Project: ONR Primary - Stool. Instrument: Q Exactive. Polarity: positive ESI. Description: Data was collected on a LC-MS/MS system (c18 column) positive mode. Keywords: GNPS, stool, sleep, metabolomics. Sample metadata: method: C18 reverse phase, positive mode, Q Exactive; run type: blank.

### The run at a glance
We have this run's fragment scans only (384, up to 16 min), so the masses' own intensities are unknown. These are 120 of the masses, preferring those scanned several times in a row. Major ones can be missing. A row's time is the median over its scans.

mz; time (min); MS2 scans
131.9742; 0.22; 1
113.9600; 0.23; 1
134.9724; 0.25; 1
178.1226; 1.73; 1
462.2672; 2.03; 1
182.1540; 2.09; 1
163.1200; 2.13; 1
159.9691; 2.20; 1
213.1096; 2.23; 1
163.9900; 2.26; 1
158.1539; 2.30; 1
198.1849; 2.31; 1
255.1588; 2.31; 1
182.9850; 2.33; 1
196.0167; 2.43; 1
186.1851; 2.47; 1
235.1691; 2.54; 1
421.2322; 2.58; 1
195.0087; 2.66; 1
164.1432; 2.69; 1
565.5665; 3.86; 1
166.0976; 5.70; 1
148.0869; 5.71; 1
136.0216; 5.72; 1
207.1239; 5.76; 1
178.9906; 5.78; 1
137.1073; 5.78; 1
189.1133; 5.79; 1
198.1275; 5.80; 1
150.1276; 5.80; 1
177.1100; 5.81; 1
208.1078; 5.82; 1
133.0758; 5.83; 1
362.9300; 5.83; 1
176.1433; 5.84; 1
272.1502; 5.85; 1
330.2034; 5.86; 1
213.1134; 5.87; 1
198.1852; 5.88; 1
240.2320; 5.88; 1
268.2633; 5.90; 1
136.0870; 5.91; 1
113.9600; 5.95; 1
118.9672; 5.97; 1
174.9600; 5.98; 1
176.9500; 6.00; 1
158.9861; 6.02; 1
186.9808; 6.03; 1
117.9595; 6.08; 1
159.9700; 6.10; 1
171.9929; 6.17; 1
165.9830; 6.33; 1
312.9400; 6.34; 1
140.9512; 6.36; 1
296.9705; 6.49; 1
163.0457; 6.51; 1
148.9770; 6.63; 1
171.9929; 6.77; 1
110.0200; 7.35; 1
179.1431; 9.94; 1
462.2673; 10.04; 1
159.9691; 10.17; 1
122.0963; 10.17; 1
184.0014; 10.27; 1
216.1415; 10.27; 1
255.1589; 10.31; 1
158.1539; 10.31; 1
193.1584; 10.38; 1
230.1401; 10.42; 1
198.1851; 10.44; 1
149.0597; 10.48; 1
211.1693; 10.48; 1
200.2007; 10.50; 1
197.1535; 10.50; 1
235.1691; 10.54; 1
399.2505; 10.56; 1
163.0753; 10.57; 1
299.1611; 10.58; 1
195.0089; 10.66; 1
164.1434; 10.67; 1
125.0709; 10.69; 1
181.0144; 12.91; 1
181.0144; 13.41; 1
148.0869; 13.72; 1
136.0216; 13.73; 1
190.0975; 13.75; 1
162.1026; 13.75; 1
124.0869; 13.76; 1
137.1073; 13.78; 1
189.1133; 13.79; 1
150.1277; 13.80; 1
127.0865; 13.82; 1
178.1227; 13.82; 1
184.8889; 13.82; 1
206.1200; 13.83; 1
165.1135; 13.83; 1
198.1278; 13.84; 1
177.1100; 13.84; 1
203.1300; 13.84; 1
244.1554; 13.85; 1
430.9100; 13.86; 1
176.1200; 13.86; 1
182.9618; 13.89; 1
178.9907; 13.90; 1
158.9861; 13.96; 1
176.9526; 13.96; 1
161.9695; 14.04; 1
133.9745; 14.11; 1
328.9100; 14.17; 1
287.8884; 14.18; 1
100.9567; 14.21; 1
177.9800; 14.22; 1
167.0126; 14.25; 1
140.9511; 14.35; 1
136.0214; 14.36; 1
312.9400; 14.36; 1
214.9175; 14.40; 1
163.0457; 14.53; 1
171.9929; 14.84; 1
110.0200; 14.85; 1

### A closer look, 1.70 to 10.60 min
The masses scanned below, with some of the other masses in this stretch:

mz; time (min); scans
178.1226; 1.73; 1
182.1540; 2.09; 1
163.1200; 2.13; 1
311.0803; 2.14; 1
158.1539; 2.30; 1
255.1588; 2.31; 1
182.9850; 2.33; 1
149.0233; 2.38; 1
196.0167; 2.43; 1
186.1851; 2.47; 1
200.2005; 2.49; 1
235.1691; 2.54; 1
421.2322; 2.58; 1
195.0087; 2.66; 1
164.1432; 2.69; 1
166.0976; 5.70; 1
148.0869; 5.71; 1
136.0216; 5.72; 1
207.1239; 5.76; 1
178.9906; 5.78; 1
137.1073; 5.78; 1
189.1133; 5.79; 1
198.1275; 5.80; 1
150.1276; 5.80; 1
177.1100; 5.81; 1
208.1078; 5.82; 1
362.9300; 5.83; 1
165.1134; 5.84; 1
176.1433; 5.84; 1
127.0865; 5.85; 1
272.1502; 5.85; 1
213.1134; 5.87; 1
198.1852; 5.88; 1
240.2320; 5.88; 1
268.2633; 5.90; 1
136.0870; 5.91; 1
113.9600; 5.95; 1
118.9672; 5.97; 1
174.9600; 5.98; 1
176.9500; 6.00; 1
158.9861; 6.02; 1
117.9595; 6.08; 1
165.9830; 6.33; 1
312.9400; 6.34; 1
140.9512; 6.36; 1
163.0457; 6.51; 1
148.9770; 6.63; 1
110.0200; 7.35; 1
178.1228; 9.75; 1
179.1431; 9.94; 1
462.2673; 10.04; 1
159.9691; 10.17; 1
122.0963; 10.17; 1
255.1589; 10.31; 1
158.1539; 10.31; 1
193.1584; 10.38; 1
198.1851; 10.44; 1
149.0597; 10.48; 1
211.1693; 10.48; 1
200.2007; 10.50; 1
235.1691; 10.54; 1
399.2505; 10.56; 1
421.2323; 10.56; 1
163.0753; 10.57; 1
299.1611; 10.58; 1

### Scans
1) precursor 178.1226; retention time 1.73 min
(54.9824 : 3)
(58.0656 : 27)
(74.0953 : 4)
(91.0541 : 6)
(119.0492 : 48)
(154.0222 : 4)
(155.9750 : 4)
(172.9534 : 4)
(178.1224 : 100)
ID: Composition C11H16NO+; not identified further.
Possible structures for C11H16NO [M]+ (probability): (3-formylphenyl)methyl-trimethylazanium, C[N+](C)(C)Cc1cccc(C=O)c1: 0.18; (2-formylphenyl)methyl-trimethylazanium, C[N+](C)(C)Cc1ccccc1C=O: 0.18; trimethyl(phenacyl)azanium, C[N+](C)(C)CC(=O)c1ccccc1: 0.16; (4-formylphenyl)methyl-trimethylazanium, C[N+](C)(C)Cc1ccc(C=O)cc1: 0.04; other: 0.44
Fragment ions: 178.1224 = C11H16NO+ precursor; 119.0492 = C8H7O+ (loss of C3H9N); 91.0541 = C7H7+ (loss of C4H9NO); 58.0656 = C3H8N+ (loss of C8H8O)

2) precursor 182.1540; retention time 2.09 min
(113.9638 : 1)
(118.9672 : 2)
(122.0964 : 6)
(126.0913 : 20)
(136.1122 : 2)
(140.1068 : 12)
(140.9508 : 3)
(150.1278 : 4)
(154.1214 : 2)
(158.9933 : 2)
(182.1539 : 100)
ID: Composition C11H20NO+; not identified further.
Fragment ions: 182.1539 = C11H20NO+ precursor; 150.1278 = C10H16N+ (loss of CH4O); 140.1068 = C8H14NO+ (loss of C3H6); 136.1122 = C9H14N+ (loss of C2H6O); 126.0913 = C7H12NO+ (loss of C4H8); 122.0964 = C8H12N+ (loss of C3H8O)

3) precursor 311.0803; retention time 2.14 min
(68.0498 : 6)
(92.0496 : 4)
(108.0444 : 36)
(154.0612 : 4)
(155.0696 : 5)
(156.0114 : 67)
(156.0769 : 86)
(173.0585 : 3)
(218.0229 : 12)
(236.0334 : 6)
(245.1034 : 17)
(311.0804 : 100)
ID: Level 2: Sulfadimethoxine | C12H14N4O4S | [M+H]+ | COc1cc(NS(=O)(=O)c2ccc(N)cc2)nc(OC)n1 Regioisomers cannot be ruled out by MS2. Class: Benzene and substituted derivatives.
Fragment ions: 311.0804 = C12H15N4O4S+ precursor; 245.1034 = C12H13N4O2+ (loss of H2O2S); 218.0229 = C6H8N3O4S+ (loss of C6H7N); 156.0769 = C6H10N3O2+ (loss of C6H5NO2S); 156.0114 = C6H6NO2S+ (loss of C6H9N3O2); 155.0696 = C8H11O3+ (loss of C4H4N4OS); 154.0612 = C6H8N3O2+ (loss of C6H7NO2S); 108.0444 = C6H6NO+; 92.0496 = C6H6N+

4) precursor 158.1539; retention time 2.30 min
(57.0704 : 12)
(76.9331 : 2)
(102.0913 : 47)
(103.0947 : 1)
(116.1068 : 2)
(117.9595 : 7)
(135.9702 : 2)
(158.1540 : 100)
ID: Ion C9H20NO+, likely [M+H]+ of C9H19NO; structure open.
Fragment ions: 158.1540 = C9H20NO+ precursor; 102.0913 = C5H12NO+ (loss of C4H8); 57.0704 = C4H9+ (loss of C5H11NO)

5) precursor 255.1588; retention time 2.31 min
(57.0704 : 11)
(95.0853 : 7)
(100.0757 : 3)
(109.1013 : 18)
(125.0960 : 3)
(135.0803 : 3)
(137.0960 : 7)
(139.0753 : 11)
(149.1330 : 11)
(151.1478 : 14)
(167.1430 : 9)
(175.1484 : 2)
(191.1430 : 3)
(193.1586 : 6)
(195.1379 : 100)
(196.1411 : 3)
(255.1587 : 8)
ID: Composition C14H23O4+; not identified further.
Fragment ions: 255.1587 = C14H23O4+ precursor; 195.1379 = C12H19O2+ (loss of C2H4O2); 193.1586 = C13H21O+ (loss of CH2O3); 167.1430 = C11H19O+ (loss of C3H4O3); 151.1478 = C11H19+ (loss of C3H4O4); 149.1330 = C11H17+ (loss of C3H6O4); 139.0753 = C8H11O2+ (loss of C6H12O2); 137.0960 = C9H13O+ (loss of C5H10O3); 109.1013 = C8H13+ (loss of C6H10O4); 95.0853 = C7H11+ (loss of C7H12O4); 57.0704 = C4H9+ (loss of C10H14O4)

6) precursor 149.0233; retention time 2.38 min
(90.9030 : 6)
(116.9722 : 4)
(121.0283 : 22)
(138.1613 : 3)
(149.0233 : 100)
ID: Composition C8H5O3+; not identified further.
Fragment ions: 149.0233 = C8H5O3+ precursor; 121.0283 = C7H5O2+ (loss of CO)

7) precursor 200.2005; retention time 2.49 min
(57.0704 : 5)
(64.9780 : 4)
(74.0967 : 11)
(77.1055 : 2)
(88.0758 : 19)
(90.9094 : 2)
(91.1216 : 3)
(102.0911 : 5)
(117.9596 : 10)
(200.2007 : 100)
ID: Ion C12H26NO+, likely [M+H]+ of C12H25NO; structure open.
Possible structures for C12H25NO [M+H]+ (probability): Dodecanamide, CCCCCCCCCCCC(N)=O: 0.27; 4-octylmorpholine, CCCCCCCCN1CCOCC1: 0.06; other: 0.67
Fragment ions: 200.2007 = C12H26NO+ precursor; 102.0911 = C5H12NO+ (loss of C7H14); 88.0758 = C4H10NO+ (loss of C8H16); 74.0967 = C4H12N+ (loss of C8H14O); 57.0704 = C4H9+ (loss of C8H17NO)

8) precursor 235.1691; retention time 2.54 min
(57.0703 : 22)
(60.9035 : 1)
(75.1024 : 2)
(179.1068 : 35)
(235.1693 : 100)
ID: Ion C15H23O2+, likely [M+H]+ of C15H22O2; structure open.
Possible structures for C15H22O2 [M+H]+ (probability): 3,5-Ditert-butyl-4-hydroxybenzaldehyde, CC(C)(C)c1cc(C=O)cc(C(C)(C)C)c1O: 0.37; butan-2-yl 4-tert-butylbenzoate, CCC(C)OC(=O)c1ccc(C(C)(C)C)cc1: 0.07; 3,5-Di-tert-butylsalicylaldehyde, CC(C)(C)c1cc(C=O)c(O)c(C(C)(C)C)c1: 0.05; 2-methylpropyl 4-butylbenzoate, CCCCc1ccc(C(=O)OCC(C)C)cc1: 0.05; other: 0.46
Fragment ions: 235.1693 = C15H23O2+ precursor; 179.1068 = C11H15O2+ (loss of C4H8); 57.0703 = C4H9+ (loss of C11H14O2)

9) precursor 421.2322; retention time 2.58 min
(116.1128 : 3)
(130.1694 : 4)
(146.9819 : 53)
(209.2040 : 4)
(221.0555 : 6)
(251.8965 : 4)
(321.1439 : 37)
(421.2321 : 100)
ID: Ion C18H39NaO7P+, likely [M+Na]+ of C18H39O7P; structure open. Likely class: Organic phosphoric acids and derivatives.
Fragment ions: 421.2321 = C18H39NaO7P+ precursor; 321.1439 = C12H27NaO6P+ (loss of C6H12O); 221.0555 = C6H15NaO5P+; 146.9819 = C2H5NaO4P+

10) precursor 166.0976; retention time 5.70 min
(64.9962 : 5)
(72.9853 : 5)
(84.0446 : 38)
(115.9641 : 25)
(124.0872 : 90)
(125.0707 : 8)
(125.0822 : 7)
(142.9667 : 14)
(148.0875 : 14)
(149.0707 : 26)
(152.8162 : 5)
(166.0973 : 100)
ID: Composition C8H12N3O+; not identified further.
Fragment ions: 166.0973 = C8H12N3O+ precursor; 149.0707 = C8H9N2O+ (loss of NH3); 148.0875 = C8H10N3+ (loss of H2O); 125.0707 = C6H9N2O+ (loss of C2H3N); 124.0872 = C6H10N3+ (loss of C2H2O); 84.0446 = C4H6NO+ (loss of C4H6N2)

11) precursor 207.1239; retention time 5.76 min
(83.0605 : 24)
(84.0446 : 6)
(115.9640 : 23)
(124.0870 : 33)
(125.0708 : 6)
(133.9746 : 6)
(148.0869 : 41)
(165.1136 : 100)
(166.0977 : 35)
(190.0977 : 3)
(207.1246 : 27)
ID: Composition C10H15N4O+; not identified further.
Fragment ions: 207.1246 = C10H15N4O+ precursor; 166.0977 = C8H12N3O+ (loss of C2H3N); 165.1136 = C8H13N4+ (loss of C2H2O); 148.0869 = C8H10N3+ (loss of C2H5NO); 125.0708 = C6H9N2O+ (loss of C4H6N2); 124.0870 = C6H10N3+ (loss of C4H5NO); 84.0446 = C4H6NO+ (loss of C6H9N3); 83.0605 = C4H7N2+ (loss of C6H8N2O)

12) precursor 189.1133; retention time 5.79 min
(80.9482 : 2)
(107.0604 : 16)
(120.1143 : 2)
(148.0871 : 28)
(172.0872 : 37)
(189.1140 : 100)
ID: Composition C10H13N4+; not identified further.
Fragment ions: 189.1140 = C10H13N4+ precursor; 172.0872 = C10H10N3+ (loss of NH3); 148.0871 = C8H10N3+ (loss of C2H3N); 107.0604 = C6H7N2+ (loss of C4H6N2)

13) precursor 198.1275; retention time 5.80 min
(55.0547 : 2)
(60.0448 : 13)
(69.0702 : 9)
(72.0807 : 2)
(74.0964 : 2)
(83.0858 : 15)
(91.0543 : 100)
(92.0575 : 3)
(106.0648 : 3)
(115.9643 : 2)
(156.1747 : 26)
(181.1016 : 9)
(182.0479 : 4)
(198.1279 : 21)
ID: Composition C14H16N+; not identified further. Likely class: Benzene and substituted derivatives.
Fragment ions: 198.1279 = C14H16N+ precursor; 181.1016 = C14H13+ (loss of NH3); 91.0543 = C7H7+ (loss of C7H9N); 83.0858 = C6H11+ (loss of C8H5N); 69.0702 = C5H9+ (loss of C9H7N)

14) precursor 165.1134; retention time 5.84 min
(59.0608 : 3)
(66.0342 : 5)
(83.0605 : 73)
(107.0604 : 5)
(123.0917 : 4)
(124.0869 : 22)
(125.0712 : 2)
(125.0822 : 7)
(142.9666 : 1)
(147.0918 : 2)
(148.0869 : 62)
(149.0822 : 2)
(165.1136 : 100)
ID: Composition C8H13N4+; not identified further.
Fragment ions: 165.1136 = C8H13N4+ precursor; 148.0869 = C8H10N3+ (loss of NH3); 125.0822 = C5H9N4+ (loss of C3H4); 124.0869 = C6H10N3+ (loss of C2H3N); 123.0917 = C7H11N2+ (loss of CH2N2); 107.0604 = C6H7N2+ (loss of C2H6N2); 83.0605 = C4H7N2+ (loss of C4H6N2); 66.0342 = C4H4N+ (loss of C4H9N3); 59.0608 = C2H7N2+ (loss of C6H6N2)

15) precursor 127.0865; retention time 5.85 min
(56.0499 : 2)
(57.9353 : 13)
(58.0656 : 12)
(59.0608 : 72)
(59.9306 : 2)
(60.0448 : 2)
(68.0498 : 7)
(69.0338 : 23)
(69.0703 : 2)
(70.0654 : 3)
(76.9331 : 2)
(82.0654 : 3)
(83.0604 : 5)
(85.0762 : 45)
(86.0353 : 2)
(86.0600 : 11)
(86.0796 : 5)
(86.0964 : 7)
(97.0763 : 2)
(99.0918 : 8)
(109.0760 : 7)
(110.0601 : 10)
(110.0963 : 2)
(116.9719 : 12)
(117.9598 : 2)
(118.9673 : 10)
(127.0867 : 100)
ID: Ion C6H11N2O+, likely [M+H]+ of C6H10N2O; structure open.
Possible structures for C6H10N2O [M+H]+ (probability): 2,4-dimethyl-4,5-dihydro-1H-pyrimidin-6-one, CC1=NC(C)CC(=O)N1: 0.13; 2-methyl-1,4,5,6-tetrahydro-1,3-diazepin-7-one, CC1=NCCCC(=O)N1: 0.06; other: 0.81
Fragment ions: 127.0867 = C6H11N2O+ precursor; 110.0601 = C6H8NO+ (loss of NH3); 109.0760 = C6H9N2+ (loss of H2O); 99.0918 = C5H11N2+ (loss of CO); 86.0600 = C4H8NO+ (loss of C2H3N); 85.0762 = C4H9N2+ (loss of C2H2O); 83.0604 = C4H7N2+ (loss of C2H4O); 82.0654 = C5H8N+ (loss of CH3NO); 69.0338 = C4H5O+ (loss of C2H6N2); 68.0498 = C4H6N+ (loss of C2H5NO); 59.0608 = C2H7N2+ (loss of C4H4O); 58.0656 = C3H8N+ (loss of C3H3NO)

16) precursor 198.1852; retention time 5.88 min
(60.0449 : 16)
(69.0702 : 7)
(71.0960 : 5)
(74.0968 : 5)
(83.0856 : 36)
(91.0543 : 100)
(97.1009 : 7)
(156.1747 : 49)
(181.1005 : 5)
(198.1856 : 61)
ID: Ion C12H24NO+, likely [M+H]+ of C12H23NO; structure open.
Fragment ions: 198.1856 = C12H24NO+ precursor; 156.1747 = C10H22N+ (loss of C2H2O); 97.1009 = C7H13+ (loss of C5H11NO); 91.0543 = C7H7+; 83.0856 = C6H11+ (loss of C6H13NO); 74.0968 = C4H12N+ (loss of C8H12O); 69.0702 = C5H9+ (loss of C7H15NO); 60.0449 = C2H6NO+ (loss of C10H18)

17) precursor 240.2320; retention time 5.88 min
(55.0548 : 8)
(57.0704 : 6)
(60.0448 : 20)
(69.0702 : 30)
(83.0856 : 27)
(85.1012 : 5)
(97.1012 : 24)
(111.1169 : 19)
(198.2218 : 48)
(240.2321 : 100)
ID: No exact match. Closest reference: N-(10-hydroxy-10-methylundecyl)acetamide, CC(=O)NCCCCCCCCCC(C)(C)O ([M+H-H2O]+ 226.2165), shifted by +14.0157 (+CH2). That gives C15H30NO+. Probably one more CH2 (methylated form or homolog); the site is not known. The formula is firmer than the structure.
Fragment ions: 240.2321 = C15H30NO+ precursor; 198.2218 = C13H28N+ (loss of C2H2O); 111.1169 = C8H15+ (loss of C7H15NO); 97.1012 = C7H13+ (loss of C8H17NO); 85.1012 = C6H13+ (loss of C9H17NO); 83.0856 = C6H11+ (loss of C9H19NO); 69.0702 = C5H9+ (loss of C10H21NO); 60.0448 = C2H6NO+ (loss of C13H24); 57.0704 = C4H9+ (loss of C11H21NO); 55.0548 = C4H7+ (loss of C11H23NO)

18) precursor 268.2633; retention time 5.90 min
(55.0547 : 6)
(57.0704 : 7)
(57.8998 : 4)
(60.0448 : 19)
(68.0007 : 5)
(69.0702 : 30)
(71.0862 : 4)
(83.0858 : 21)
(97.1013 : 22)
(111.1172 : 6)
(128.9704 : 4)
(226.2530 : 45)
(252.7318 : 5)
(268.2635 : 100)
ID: Composition C17H34NO+; not identified further.
Fragment ions: 268.2635 = C17H34NO+ precursor; 226.2530 = C15H32N+ (loss of C2H2O); 111.1172 = C8H15+ (loss of C9H19NO); 97.1013 = C7H13+ (loss of C10H21NO); 83.0858 = C6H11+ (loss of C11H23NO); 71.0862 = C5H11+ (loss of C12H23NO); 69.0702 = C5H9+ (loss of C12H25NO); 60.0448 = C2H6NO+; 57.0704 = C4H9+; 55.0547 = C4H7+

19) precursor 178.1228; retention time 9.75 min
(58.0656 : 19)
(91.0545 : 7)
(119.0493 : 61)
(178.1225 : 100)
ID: Composition C11H16NO+; not identified further. Likely class: Benzene and substituted derivatives.
Possible structures for C11H16NO [M]+ (probability): (3-formylphenyl)methyl-trimethylazanium, C[N+](C)(C)Cc1cccc(C=O)c1: 0.18; (2-formylphenyl)methyl-trimethylazanium, C[N+](C)(C)Cc1ccccc1C=O: 0.18; trimethyl(phenacyl)azanium, C[N+](C)(C)CC(=O)c1ccccc1: 0.16; (4-formylphenyl)methyl-trimethylazanium, C[N+](C)(C)Cc1ccc(C=O)cc1: 0.04; other: 0.44
Fragment ions: 178.1225 = C11H16NO+ precursor; 119.0493 = C8H7O+ (loss of C3H9N); 91.0545 = C7H7+ (loss of C4H9NO); 58.0656 = C3H8N+ (loss of C8H8O)

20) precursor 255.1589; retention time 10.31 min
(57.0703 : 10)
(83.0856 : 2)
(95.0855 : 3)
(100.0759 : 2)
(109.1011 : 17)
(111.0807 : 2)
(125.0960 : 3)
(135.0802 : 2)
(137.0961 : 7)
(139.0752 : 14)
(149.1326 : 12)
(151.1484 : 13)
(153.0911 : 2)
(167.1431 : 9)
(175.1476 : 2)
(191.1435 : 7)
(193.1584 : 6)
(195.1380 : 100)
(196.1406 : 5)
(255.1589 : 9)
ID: Ion C14H23O4+, likely [M+H]+ of C14H22O4; structure open.
Fragment ions: 255.1589 = C14H23O4+ precursor; 195.1380 = C12H19O2+ (loss of C2H4O2); 193.1584 = C13H21O+ (loss of CH2O3); 191.1435 = C13H19O+ (loss of CH2O2 + H2O); 167.1431 = C11H19O+ (loss of C3H4O3); 151.1484 = C11H19+ (loss of C3H4O4); 149.1326 = C11H17+ (loss of C3H6O4); 139.0752 = C8H11O2+ (loss of C6H12O2); 137.0961 = C9H13O+ (loss of C5H10O3); 109.1011 = C8H13+ (loss of C6H10O4); 57.0703 = C4H9+ (loss of C10H14O4)

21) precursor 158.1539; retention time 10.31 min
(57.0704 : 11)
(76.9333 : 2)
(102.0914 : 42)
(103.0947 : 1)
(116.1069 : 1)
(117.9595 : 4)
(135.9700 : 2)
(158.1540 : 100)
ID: Ion C9H20NO+, likely [M+H]+ of C9H19NO; structure open.
Fragment ions: 158.1540 = C9H20NO+ precursor; 102.0914 = C5H12NO+ (loss of C4H8); 57.0704 = C4H9+ (loss of C5H11NO)

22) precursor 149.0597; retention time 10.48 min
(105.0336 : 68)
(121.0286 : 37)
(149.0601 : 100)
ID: Composition C9H9O2+; not identified further.
Possible structures (probability): 2-Hydroxyethyl benzoate, O=C(OCCO)c1ccccc1 as [M+H-H2O]+: 0.06; Vinyl benzoate, C=COC(=O)c1ccccc1 as [M+H]+: 0.06; other: 0.88
Fragment ions: 149.0601 = C9H9O2+ precursor; 121.0286 = C7H5O2+ (loss of C2H4); 105.0336 = C7H5O+ (loss of C2H4O)

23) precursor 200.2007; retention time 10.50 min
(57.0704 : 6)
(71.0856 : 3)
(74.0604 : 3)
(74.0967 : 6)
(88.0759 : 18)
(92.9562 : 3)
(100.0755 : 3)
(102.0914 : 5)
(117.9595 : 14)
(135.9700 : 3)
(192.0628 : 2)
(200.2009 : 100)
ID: Ion C12H26NO+, likely [M+H]+ of C12H25NO; structure open. Likely class: Fatty Acyls.
Possible structures for C12H25NO [M+H]+ (probability): N,N-diethyloctanamide, CCCCCCCC(=O)N(CC)CC: 0.09; Dodecanamide, CCCCCCCCCCCC(N)=O: 0.07; other: 0.84
Fragment ions: 200.2009 = C12H26NO+ precursor; 102.0914 = C5H12NO+ (loss of C7H14); 100.0755 = C5H10NO+ (loss of C7H16); 88.0759 = C4H10NO+ (loss of C8H16); 74.0967 = C4H12N+ (loss of C8H14O); 74.0604 = C3H8NO+ (loss of C9H18); 71.0856 = C5H11+ (loss of C7H15NO); 57.0704 = C4H9+ (loss of C8H17NO)

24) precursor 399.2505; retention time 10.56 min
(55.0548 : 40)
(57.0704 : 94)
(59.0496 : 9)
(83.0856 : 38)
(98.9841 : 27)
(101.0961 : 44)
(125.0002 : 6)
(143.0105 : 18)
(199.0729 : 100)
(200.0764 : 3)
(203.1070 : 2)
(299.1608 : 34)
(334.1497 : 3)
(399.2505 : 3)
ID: [M+H]+ of C18H39O7P: Tri(butoxyethyl)phosphate, CCCCOCCOP(=O)(OCCOCCCC)OCCOCCCC, or an isomer much like it. Likely class: Organic phosphoric acids and derivatives.
Possible structures for C18H39O7P [M+H]+ (probability): Tri(butoxyethyl)phosphate, CCCCOCCOP(=O)(OCCOCCCC)OCCOCCCC: 0.48; other: 0.52
Fragment ions: 399.2505 = C18H40O7P+ precursor; 299.1608 = C12H28O6P+ (loss of C6H12O); 199.0729 = C6H16O5P+; 143.0105 = C2H8O5P+; 125.0002 = C2H6O4P+; 101.0961 = C6H13O+; 98.9841 = H4O4P+; 83.0856 = C6H11+; 59.0496 = C3H7O+; 57.0704 = C4H9+; 55.0548 = C4H7+

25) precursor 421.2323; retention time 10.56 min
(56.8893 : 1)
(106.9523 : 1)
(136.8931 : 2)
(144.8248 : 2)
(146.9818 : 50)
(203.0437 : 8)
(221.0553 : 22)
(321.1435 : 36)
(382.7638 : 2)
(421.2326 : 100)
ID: Comes out with scan 24, and together they fit one molecule, C18H39O7P, as [M+H]+ there and [M+Na]+ here. That would make the ion C18H39NaO7P+.
Possible structures for C18H39O7P [M+Na]+ (probability): Tri(butoxyethyl)phosphate, CCCCOCCOP(=O)(OCCOCCCC)OCCOCCCC: 0.10; other: 0.90
Fragment ions: 421.2326 = C18H39NaO7P+ precursor; 321.1435 = C12H27NaO6P+ (loss of C6H12O); 221.0553 = C6H15NaO5P+; 203.0437 = C6H13NaO4P+; 146.9818 = C2H5NaO4P+

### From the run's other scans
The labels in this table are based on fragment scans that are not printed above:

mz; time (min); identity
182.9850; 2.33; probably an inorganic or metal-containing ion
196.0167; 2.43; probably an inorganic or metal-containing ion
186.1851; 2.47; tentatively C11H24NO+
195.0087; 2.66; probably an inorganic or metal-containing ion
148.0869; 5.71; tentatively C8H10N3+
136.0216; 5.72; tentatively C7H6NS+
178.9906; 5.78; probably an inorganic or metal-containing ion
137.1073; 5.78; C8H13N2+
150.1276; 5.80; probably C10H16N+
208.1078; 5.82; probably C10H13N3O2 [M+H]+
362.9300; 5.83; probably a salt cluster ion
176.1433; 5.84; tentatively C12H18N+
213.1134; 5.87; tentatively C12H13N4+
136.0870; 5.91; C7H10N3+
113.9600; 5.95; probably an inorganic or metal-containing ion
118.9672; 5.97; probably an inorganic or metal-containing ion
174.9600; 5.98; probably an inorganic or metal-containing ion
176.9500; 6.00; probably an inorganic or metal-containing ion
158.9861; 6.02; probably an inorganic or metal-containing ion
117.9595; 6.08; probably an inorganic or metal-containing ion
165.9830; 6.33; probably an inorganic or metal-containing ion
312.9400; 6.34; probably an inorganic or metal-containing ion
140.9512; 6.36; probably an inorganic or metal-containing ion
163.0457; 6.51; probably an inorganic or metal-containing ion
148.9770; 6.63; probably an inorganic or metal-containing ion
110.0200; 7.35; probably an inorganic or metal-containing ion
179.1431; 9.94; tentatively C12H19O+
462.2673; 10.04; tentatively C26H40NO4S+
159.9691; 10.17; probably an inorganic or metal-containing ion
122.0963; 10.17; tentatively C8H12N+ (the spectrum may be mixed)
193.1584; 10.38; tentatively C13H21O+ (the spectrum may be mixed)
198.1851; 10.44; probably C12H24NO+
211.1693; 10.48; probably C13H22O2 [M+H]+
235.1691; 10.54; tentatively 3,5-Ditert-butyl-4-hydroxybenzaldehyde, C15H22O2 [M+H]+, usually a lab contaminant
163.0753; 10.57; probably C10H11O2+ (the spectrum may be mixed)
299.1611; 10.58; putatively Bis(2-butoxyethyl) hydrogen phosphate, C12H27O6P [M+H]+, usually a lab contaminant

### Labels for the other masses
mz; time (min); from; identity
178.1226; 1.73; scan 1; C11H16NO+
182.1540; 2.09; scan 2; C11H20NO+
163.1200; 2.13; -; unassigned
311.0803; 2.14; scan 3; putatively Sulfadimethoxine, C12H14N4O4S [M+H]+, often an added standard
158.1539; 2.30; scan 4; probably C9H19NO [M+H]+
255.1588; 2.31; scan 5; C14H23O4+
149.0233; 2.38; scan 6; C8H5O3+
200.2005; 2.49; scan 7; probably C12H25NO [M+H]+
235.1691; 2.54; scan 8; probably C15H22O2 [M+H]+
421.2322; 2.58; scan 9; probably C18H39O7P [M+Na]+
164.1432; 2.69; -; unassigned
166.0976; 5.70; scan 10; C8H12N3O+
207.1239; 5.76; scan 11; C10H15N4O+
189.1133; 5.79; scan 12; C10H13N4+
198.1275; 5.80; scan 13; C14H16N+
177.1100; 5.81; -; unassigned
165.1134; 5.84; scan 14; C8H13N4+
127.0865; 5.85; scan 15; probably C6H10N2O [M+H]+
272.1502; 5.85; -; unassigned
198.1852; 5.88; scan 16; probably C12H23NO [M+H]+
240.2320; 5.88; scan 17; C15H30NO+
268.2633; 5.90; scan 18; C17H34NO+
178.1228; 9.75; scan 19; C11H16NO+
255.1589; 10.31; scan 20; probably C14H22O4 [M+H]+
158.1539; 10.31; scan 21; probably C9H19NO [M+H]+
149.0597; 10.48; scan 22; C9H9O2+
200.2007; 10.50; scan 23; probably C12H25NO [M+H]+
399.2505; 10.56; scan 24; Tri(butoxyethyl)phosphate or an isomer, C18H39O7P [M+H]+, usually a lab contaminant
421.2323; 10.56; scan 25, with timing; probably [M+Na]+ of the molecule that gives 399.2505 (Tri(butoxyethyl)phosphate or an isomer), usually a lab contaminant

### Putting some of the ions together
- At 10.56 min, 2 masses probably come from one molecule, Tri(butoxyethyl)phosphate or an isomer (C18H39O7P), usually a lab contaminant: 399.2505 [M+H]+ and 421.2323 [M+Na]+.